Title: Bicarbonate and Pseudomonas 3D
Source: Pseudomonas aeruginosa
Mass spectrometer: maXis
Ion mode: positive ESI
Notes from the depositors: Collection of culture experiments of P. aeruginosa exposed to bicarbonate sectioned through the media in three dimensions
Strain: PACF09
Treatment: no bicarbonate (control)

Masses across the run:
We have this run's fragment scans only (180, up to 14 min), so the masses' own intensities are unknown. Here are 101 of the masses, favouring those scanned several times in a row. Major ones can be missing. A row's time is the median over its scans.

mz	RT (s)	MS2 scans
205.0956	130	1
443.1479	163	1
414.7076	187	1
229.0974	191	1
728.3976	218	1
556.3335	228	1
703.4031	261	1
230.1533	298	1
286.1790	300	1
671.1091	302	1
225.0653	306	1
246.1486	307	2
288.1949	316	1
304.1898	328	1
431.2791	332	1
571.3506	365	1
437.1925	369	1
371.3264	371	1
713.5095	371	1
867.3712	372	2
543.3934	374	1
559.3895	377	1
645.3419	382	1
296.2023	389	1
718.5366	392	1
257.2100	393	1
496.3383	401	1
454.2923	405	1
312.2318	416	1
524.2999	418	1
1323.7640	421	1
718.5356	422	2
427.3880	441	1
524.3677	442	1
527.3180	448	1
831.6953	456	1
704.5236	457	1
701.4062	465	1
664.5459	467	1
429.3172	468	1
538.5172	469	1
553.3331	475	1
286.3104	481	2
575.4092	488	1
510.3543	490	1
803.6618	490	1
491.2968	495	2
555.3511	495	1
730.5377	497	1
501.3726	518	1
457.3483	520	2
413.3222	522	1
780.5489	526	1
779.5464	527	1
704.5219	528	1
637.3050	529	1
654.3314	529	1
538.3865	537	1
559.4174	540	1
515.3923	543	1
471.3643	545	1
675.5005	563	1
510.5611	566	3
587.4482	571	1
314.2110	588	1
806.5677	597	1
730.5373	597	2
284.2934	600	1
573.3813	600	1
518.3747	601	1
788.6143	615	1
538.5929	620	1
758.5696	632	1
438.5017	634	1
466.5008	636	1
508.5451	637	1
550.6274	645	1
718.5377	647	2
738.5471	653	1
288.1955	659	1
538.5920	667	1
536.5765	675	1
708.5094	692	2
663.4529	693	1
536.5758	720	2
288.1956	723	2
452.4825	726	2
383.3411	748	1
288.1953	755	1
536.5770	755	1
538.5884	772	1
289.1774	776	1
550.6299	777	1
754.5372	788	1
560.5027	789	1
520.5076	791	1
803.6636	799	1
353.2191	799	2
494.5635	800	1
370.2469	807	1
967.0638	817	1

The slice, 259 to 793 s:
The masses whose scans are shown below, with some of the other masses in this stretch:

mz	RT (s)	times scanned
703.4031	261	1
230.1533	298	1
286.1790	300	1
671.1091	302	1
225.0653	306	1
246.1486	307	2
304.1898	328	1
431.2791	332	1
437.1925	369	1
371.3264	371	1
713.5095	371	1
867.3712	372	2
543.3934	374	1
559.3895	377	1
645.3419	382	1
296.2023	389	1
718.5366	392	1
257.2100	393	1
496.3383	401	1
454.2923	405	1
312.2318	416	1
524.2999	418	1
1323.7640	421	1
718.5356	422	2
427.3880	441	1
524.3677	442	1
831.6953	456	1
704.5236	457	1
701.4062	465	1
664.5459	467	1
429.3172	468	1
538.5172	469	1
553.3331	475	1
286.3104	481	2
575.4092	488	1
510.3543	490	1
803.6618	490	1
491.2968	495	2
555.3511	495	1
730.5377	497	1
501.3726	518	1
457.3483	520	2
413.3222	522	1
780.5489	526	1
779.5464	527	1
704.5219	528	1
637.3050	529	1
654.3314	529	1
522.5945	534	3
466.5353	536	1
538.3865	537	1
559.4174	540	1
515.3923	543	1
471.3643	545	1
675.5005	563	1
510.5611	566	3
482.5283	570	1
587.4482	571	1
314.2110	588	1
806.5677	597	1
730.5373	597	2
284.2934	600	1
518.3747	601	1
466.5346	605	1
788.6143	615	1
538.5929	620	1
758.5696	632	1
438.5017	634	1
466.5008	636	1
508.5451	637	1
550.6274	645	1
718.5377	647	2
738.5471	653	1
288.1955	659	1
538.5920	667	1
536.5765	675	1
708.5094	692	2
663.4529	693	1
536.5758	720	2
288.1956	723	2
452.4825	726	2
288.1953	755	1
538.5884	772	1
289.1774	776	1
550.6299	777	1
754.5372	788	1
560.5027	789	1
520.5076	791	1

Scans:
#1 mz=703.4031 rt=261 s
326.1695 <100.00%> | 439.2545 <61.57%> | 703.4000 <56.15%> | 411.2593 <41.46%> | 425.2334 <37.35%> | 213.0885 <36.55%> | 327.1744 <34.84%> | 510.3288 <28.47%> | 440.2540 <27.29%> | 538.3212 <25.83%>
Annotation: Likely formula C35H54N6O9 ([M+H]+, ion C35H55N6O9+).
Peaks: 703.4000 C35H55N6O9+ precursor; 538.3212 C26H44N5O7+; 440.2540 C25H34N3O4+; 439.2545 C21H35N4O6+; 326.1695 C15H24N3O5+; 213.0885 C10H9N6+

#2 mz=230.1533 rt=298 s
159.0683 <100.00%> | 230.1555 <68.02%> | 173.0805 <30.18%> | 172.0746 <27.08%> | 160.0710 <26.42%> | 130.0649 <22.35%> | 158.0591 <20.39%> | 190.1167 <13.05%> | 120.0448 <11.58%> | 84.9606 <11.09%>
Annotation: Likely formula C15H19NO ([M+H]+, ion C15H20NO+). Class: Quinolines and derivatives.
Chance of each structure for C15H19NO [M+H]+: 2-hexyl-1H-quinolin-4-one, CCCCCCc1cc(=O)c2ccccc2[nH]1 (in silico) 0.11; 2-(2,3-dimethylbutyl)quinoline-4-one, CC(C)C(C)Cc1cc(=O)c2ccccc2[nH]1 0.06; none of these 0.83
Peaks: 230.1555 C15H20NO+ precursor; 172.0746 C11H10NO+ loss of C4H10; 159.0683 C10H9NO+•; 158.0591 C10H8NO+ loss of C5H12; 130.0649 C9H8N+; 120.0448 C7H6NO+

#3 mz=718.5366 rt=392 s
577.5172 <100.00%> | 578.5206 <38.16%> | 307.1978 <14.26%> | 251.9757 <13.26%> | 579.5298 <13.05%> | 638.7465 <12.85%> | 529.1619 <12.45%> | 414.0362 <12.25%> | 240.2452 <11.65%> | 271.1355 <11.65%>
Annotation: Fragments are those of a phosphatidylethanolamine. Mass fits PE 34:1, C39H76NO8P, as [M+H]+. Only the total of carbons and double bonds is known.
Peaks: 577.5172 C37H69O4+

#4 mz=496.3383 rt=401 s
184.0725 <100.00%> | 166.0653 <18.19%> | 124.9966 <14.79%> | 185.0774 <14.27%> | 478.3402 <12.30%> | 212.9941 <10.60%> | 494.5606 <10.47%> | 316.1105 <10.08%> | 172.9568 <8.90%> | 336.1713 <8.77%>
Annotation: Ion formula C24H51NO7P+; adduct and structure open. Class: Glycerophospholipids.
Peaks: 184.0725 C5H15NO4P+; 166.0653 C12H8N+

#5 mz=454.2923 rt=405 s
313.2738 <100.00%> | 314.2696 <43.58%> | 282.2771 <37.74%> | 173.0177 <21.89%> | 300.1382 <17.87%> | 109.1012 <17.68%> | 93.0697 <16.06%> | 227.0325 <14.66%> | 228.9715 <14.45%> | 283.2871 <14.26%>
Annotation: Lipid: LPE 16:0 (C21H44NO7P, [M+H]+). The spectrum gives chain length, not branching or attachment site.
Peaks: 314.2696 C18H36NO3+; 313.2738 C19H37O3+; 282.2771 C18H36NO+; 109.1012 C8H13+; 93.0697 C7H9+

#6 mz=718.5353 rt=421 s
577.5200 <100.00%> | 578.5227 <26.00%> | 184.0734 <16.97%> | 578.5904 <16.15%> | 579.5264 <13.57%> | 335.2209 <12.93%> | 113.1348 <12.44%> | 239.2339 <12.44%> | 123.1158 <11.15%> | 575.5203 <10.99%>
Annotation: Ion formula C39H77NO8P+; adduct and structure open. Class: Glycerophospholipids.
Peaks: 578.5904 C38H76NO2+; 577.5200 C37H69O4+; 335.2209 C20H31O4+; 184.0734 C5H15NO4P+; 123.1158 C9H15+

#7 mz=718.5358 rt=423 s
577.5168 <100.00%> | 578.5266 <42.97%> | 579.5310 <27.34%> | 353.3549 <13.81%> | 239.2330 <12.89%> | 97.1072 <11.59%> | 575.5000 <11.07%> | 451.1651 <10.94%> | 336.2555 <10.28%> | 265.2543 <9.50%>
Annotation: Ion formula C39H77NO8P+; adduct and structure open.
Peaks: 579.5310 C37H71O4+; 578.5266 C33H73NO4P+; 577.5168 C37H69O4+; 575.5000 C37H67O4+

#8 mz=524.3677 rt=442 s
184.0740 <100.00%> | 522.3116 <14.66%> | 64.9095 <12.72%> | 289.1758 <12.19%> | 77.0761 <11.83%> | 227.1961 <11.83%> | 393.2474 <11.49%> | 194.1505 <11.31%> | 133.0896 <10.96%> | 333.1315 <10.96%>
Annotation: Ion formula C26H55NO7P+; adduct and structure open. This scan alone may not settle the call.

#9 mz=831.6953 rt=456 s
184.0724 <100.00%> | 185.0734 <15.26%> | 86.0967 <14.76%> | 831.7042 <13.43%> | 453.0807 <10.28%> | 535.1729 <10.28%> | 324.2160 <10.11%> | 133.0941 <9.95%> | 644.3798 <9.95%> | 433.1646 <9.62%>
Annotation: Likely formula C47H92NO7P ([M+NH4]+, ion C47H96N2O7P+).
Peaks: 324.2160 C18H30NO4+; 184.0724 C5H15NO4P+; 86.0967 C5H12N+

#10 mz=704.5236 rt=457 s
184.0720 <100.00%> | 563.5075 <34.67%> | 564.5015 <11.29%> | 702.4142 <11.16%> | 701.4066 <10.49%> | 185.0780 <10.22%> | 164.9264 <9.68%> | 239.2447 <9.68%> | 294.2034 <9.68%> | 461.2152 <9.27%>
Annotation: Ion formula probably C38H75NO8P+. Class: Glycerophospholipids.
Peaks: 184.0720 C5H15NO4P+

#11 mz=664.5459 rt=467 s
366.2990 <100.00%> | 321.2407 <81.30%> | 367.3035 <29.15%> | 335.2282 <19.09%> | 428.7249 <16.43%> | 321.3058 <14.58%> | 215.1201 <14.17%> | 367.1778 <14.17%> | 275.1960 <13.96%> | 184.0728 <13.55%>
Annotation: Ion formula probably C40H74NO6+. This scan alone may not settle the call.

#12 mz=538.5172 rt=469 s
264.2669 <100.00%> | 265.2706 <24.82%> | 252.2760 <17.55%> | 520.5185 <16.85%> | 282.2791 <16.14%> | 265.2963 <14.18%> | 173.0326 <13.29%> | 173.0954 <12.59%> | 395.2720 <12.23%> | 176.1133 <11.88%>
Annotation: ceramide; Cer 18:1;O2/16:0; C34H67NO3; [M+H]+. Double-bond positions are not determined.
Peaks: 282.2791 C18H36NO+; 264.2669 C18H34N+

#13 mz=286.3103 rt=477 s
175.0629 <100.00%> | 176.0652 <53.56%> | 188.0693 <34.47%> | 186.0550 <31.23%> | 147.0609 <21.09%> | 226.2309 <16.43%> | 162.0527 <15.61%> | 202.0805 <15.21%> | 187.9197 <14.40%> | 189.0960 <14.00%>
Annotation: Unknown.

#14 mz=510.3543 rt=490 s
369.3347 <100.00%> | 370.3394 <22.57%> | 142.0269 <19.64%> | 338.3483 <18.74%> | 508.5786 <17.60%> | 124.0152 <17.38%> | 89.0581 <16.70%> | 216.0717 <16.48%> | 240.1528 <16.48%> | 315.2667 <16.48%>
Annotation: Ion formula probably C25H53NO7P+.

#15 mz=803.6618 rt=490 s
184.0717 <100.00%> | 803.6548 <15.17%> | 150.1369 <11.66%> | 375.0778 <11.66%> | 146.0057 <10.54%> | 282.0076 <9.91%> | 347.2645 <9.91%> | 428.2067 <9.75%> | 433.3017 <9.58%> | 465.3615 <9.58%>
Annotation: Ion formula probably C45H92N2O7P+.
Peaks: 803.6548 C45H92N2O7P+ precursor; 184.0717 C5H15NO4P+

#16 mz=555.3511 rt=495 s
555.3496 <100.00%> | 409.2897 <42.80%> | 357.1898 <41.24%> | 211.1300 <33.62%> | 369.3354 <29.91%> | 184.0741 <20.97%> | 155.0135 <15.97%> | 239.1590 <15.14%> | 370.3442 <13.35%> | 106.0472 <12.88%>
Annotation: Mass differences fit C6H10O4 to 409.2897.

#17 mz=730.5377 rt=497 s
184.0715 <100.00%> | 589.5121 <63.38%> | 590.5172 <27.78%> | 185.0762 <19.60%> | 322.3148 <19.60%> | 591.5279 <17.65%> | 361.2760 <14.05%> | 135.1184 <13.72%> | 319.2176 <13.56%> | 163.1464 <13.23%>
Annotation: Ion formula C40H77NO8P+; adduct and structure open. Class: Glycerophospholipids.
Peaks: 184.0715 C5H15NO4P+

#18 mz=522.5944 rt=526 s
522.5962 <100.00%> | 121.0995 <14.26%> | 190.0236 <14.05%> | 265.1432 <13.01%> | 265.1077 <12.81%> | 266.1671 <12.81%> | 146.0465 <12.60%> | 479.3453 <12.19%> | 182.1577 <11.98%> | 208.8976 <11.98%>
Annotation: Ion formula probably C36H76N+. This scan alone may not settle the call. Some main peaks are unassigned, so the spectrum may be mixed.

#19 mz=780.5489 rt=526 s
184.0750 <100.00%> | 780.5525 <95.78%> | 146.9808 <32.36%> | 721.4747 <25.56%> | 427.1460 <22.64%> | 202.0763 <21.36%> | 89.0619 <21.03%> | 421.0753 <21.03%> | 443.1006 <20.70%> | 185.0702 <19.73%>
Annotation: Ion formula probably C44H79NO8P+. This scan alone may not settle the call.

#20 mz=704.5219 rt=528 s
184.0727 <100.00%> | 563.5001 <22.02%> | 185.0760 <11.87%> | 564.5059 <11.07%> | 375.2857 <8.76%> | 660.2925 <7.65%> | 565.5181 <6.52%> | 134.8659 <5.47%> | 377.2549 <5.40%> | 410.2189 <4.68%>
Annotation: Ion formula probably C38H75NO8P+. Class: Glycerophospholipids.
Peaks: 565.5181 C36H69O4+; 563.5001 C36H67O4+; 184.0727 C5H15NO4P+

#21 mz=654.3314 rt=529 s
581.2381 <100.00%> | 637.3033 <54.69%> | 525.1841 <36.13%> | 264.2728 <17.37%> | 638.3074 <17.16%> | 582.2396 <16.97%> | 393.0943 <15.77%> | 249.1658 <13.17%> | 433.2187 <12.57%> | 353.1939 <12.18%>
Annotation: Ion formula probably C33H54NO8P2+. The call may need more than this one scan.
Chance of each structure for C33H50O8P2 [M+NH4]+: CC(C)(C)c1ccc(OP2(=O)OCC3(CO2)COP(=O)(Oc2ccc(C(C)(C)C)cc2C(C)(C)C)OC3)c(C(C)(C)C)c1 0.30; none of these 0.70
Peaks: 637.3033 C33H51O8P2+ loss of NH3; 581.2381 C29H43O8P2+ loss of C4H11N

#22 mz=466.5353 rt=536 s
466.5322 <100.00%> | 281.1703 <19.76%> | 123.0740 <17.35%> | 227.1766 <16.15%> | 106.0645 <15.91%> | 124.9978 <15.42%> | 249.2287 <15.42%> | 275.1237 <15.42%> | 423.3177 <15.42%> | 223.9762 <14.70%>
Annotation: Ion formula probably C32H68N+. This scan alone may not settle the call. Some main peaks are unassigned, so the spectrum may be mixed.

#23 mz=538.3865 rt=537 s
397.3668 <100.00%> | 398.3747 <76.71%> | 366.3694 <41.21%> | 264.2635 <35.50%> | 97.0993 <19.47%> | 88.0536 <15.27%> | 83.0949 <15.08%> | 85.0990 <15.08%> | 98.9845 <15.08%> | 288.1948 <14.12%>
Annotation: Lipid: LPE 22:0 (C27H56NO7P, [M+H]+).
Peaks: 397.3668 C25H49O3+; 288.1948 C18H26NO2+; 98.9845 H4O4P+

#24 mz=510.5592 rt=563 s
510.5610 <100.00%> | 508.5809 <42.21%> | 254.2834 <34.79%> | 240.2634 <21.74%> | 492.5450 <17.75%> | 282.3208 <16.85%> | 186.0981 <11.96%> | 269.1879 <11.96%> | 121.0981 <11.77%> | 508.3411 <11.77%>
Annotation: Ion formula probably C34H72NO+. This scan alone may not settle the call.

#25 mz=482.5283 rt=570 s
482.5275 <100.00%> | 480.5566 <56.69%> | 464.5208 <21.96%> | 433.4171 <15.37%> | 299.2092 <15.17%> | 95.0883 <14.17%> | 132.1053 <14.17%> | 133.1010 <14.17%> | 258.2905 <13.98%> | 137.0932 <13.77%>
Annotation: Ion formula C32H68NO+; adduct and structure open. This scan alone may not settle the call. Some main peaks are unassigned, so the spectrum may be mixed.

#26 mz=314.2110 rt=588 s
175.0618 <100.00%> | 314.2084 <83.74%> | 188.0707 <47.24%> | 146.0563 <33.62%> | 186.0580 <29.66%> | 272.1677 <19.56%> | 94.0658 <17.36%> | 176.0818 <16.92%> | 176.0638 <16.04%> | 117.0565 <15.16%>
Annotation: Likely formula C20H27NO2 ([M+H]+, ion C20H28NO2+). Some main peaks are unassigned, so the spectrum may be mixed.

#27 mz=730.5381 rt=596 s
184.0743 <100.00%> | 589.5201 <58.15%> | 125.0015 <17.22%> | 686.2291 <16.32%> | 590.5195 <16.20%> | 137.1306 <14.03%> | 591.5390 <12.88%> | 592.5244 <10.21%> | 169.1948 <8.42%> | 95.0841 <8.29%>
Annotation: Ion formula C40H77NO8P+; adduct and structure open. Class: Glycerophospholipids.
Peaks: 589.5201 C38H69O4+; 169.1948 C12H25+; 95.0841 C7H11+

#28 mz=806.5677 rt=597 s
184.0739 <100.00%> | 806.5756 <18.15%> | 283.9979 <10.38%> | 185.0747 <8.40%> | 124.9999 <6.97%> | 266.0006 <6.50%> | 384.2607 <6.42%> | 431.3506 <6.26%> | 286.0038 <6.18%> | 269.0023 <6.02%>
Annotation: PC 38:6, C46H80NO8P, [M+H]+; phosphatidylcholine by its class-specific fragments. Only the total of carbons and double bonds is known.
Peaks: 806.5756 C46H81NO8P+ precursor; 431.3506 C28H47O3+; 124.9999 C2H6O4P+

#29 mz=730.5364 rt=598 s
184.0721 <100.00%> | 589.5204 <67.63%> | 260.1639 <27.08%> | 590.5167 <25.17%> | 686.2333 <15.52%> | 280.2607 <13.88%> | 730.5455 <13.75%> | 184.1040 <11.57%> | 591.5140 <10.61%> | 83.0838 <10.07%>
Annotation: Ion formula probably C40H77NO8P+. Class: Glycerophospholipids.
Peaks: 730.5455 C40H77NO8P+ precursor; 589.5204 C38H69O4+; 260.1639 C16H22NO2+; 184.0721 C5H15NO4P+

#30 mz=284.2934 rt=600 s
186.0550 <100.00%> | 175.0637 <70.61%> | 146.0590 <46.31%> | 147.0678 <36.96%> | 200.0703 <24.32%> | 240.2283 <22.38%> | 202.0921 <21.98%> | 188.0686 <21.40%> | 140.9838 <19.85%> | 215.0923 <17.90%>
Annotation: Ion formula probably C18H38NO+. This scan alone may not settle the call. Some main peaks are unassigned, so the spectrum may be mixed.

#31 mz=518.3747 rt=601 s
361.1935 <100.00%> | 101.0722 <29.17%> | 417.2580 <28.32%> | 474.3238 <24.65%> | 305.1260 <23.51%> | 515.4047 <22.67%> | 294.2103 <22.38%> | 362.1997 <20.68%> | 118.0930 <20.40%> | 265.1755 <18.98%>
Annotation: No annotation.

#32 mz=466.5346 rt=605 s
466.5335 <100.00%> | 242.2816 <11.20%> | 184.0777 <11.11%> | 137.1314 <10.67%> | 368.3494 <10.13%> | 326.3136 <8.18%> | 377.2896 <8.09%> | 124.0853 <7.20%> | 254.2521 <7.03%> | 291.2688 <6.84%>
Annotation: Ion formula probably C32H68N+.

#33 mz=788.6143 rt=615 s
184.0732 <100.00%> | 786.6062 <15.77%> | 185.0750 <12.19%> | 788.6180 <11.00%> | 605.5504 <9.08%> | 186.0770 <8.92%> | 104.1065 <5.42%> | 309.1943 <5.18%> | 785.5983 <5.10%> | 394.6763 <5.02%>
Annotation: Level 3: PC 36:1 | C44H86NO8P | [M+H]+.
Peaks: 788.6180 C44H87NO8P+ precursor; 605.5504 C39H73O4+; 184.0732 C5H15NO4P+; 104.1065 C5H14NO+

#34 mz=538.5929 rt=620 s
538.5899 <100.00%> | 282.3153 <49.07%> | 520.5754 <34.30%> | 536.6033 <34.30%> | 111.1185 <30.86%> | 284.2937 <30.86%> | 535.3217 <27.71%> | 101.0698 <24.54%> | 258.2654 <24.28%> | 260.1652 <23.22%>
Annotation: Ion formula probably C36H76NO+. Some main peaks are unassigned, so the spectrum may be mixed.

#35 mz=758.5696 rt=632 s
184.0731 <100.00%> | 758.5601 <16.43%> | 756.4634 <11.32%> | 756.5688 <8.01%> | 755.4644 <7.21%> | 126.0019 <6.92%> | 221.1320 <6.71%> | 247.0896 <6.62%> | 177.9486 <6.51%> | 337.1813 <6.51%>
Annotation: [M+H]+ of PC 34:2, C42H80NO8P.
Peaks: 758.5601 C42H81NO8P+ precursor; 221.1320 C17H17+; 184.0731 C5H15NO4P+

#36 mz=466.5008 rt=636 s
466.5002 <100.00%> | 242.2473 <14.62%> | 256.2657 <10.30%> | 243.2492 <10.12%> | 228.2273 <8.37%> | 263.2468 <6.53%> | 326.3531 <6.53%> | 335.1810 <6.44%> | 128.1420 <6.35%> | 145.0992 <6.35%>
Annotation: Ion formula probably C31H64NO+. This scan alone may not settle the call.

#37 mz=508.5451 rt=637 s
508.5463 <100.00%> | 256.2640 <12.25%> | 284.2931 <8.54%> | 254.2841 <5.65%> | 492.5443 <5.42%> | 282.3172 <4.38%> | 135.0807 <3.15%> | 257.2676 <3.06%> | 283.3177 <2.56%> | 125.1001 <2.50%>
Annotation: Ion formula probably C34H70NO+.

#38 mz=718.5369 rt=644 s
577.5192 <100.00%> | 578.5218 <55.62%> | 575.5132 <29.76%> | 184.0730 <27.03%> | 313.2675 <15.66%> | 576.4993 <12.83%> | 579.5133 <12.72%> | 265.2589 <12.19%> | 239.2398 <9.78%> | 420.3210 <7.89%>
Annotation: Ion formula C39H77NO8P+; adduct and structure open. Class: Glycerophospholipids.
Peaks: 578.5218 C33H73NO4P+; 577.5192 C37H69O4+; 576.4993 C36H66NO4+; 575.5132 C34H72O4P+; 420.3210 C22H47NO4P+; 184.0730 C5H15NO4P+

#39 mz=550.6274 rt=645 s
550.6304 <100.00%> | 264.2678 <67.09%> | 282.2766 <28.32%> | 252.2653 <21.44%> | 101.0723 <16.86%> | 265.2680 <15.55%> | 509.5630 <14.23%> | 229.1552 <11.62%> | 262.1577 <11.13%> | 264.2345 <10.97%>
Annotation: Ion formula probably C38H80N+. Some main peaks are unassigned, so the spectrum may be mixed.

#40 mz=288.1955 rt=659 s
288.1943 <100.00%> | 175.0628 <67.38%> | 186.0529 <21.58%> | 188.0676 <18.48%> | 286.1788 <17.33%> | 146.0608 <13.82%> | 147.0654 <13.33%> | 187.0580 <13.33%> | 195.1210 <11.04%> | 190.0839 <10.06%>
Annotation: Ion formula C18H26NO2+; adduct and structure open.

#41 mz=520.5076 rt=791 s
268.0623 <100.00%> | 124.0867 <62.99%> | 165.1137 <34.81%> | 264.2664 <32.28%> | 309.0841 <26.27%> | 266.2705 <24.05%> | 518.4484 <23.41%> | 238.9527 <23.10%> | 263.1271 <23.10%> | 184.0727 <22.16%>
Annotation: ceramide; Cer 18:1;O2/16:0; C34H67NO3; [M+H-H2O]+. Double-bond positions are not determined.
Peaks: 264.2664 C18H34N+; 165.1137 C10H15NO+•

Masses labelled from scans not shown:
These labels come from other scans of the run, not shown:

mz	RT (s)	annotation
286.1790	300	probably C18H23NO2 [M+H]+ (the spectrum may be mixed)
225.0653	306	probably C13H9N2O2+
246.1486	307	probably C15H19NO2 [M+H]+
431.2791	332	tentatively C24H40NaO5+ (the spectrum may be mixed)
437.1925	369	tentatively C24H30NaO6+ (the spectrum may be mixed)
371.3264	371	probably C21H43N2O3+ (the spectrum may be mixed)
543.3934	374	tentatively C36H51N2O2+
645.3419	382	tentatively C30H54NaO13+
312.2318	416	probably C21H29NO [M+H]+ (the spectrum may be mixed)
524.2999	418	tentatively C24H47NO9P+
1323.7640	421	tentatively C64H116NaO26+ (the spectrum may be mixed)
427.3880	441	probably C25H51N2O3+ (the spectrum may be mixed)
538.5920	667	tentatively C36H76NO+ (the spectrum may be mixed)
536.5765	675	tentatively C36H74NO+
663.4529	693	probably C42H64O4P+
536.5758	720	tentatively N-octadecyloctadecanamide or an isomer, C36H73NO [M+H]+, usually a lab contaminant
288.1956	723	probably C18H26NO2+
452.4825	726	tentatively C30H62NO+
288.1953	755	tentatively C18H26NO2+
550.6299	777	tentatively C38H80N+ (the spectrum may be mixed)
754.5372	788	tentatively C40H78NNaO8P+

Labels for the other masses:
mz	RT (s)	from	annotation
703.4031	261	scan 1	probably C35H54N6O9 [M+H]+
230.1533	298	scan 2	probably C15H19NO [M+H]+
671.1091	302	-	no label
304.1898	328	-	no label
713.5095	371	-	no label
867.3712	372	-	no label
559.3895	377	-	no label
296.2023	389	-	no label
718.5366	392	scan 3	PE 34:1, C39H76NO8P [M+H]+
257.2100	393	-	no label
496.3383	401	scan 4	C24H51NO7P+
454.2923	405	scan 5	LPE 16:0, C21H44NO7P [M+H]+
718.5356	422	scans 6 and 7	C39H77NO8P+
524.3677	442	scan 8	probably C26H55NO7P+
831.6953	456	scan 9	probably C47H92NO7P [M+NH4]+
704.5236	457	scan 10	tentatively C38H75NO8P+
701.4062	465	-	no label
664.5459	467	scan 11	tentatively C40H74NO6+
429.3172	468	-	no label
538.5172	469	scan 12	Cer 18:1;O2/16:0, C34H67NO3 [M+H]+
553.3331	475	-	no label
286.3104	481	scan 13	no label
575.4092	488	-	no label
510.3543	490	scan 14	tentatively C25H53NO7P+
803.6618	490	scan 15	tentatively C45H92N2O7P+
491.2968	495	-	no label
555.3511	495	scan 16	no label
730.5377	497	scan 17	C40H77NO8P+
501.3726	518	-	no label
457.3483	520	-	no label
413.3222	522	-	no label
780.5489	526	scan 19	tentatively C44H79NO8P+
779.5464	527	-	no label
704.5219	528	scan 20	tentatively C38H75NO8P+
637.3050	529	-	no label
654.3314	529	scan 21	tentatively C33H54NO8P2+
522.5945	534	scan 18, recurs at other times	tentatively C36H76N+ (the spectrum may be mixed) (perhaps background, or a peak's tail)
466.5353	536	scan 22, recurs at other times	tentatively C32H68N+ (the spectrum may be mixed) (perhaps background, or a peak's tail)
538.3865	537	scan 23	LPE 22:0, C27H56NO7P [M+H]+
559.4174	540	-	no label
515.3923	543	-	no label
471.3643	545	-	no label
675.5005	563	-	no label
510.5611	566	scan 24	tentatively C34H72NO+
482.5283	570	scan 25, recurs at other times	probably C32H68NO+ (the spectrum may be mixed) (perhaps background, or a peak's tail)
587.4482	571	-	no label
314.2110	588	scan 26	probably C20H27NO2 [M+H]+ (the spectrum may be mixed)
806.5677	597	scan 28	PC 38:6, C46H80NO8P [M+H]+
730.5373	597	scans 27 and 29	C40H77NO8P+
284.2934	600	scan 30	tentatively C18H38NO+ (the spectrum may be mixed)
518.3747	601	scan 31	no label
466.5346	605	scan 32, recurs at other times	tentatively C32H68N+ (perhaps background, or a peak's tail)
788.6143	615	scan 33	PC 36:1, C44H86NO8P [M+H]+
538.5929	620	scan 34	tentatively C36H76NO+ (the spectrum may be mixed)
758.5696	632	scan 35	PC 34:2, C42H80NO8P [M+H]+
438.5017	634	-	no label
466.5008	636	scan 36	tentatively C31H64NO+
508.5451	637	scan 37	tentatively C34H70NO+
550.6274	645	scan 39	tentatively C38H80N+ (the spectrum may be mixed)
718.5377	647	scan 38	C39H77NO8P+
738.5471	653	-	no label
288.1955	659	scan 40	probably C18H26NO2+
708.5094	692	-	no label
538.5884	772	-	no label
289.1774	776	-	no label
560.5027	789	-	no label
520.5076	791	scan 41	Cer 18:1;O2/16:0, C34H67NO3 [M+H-H2O]+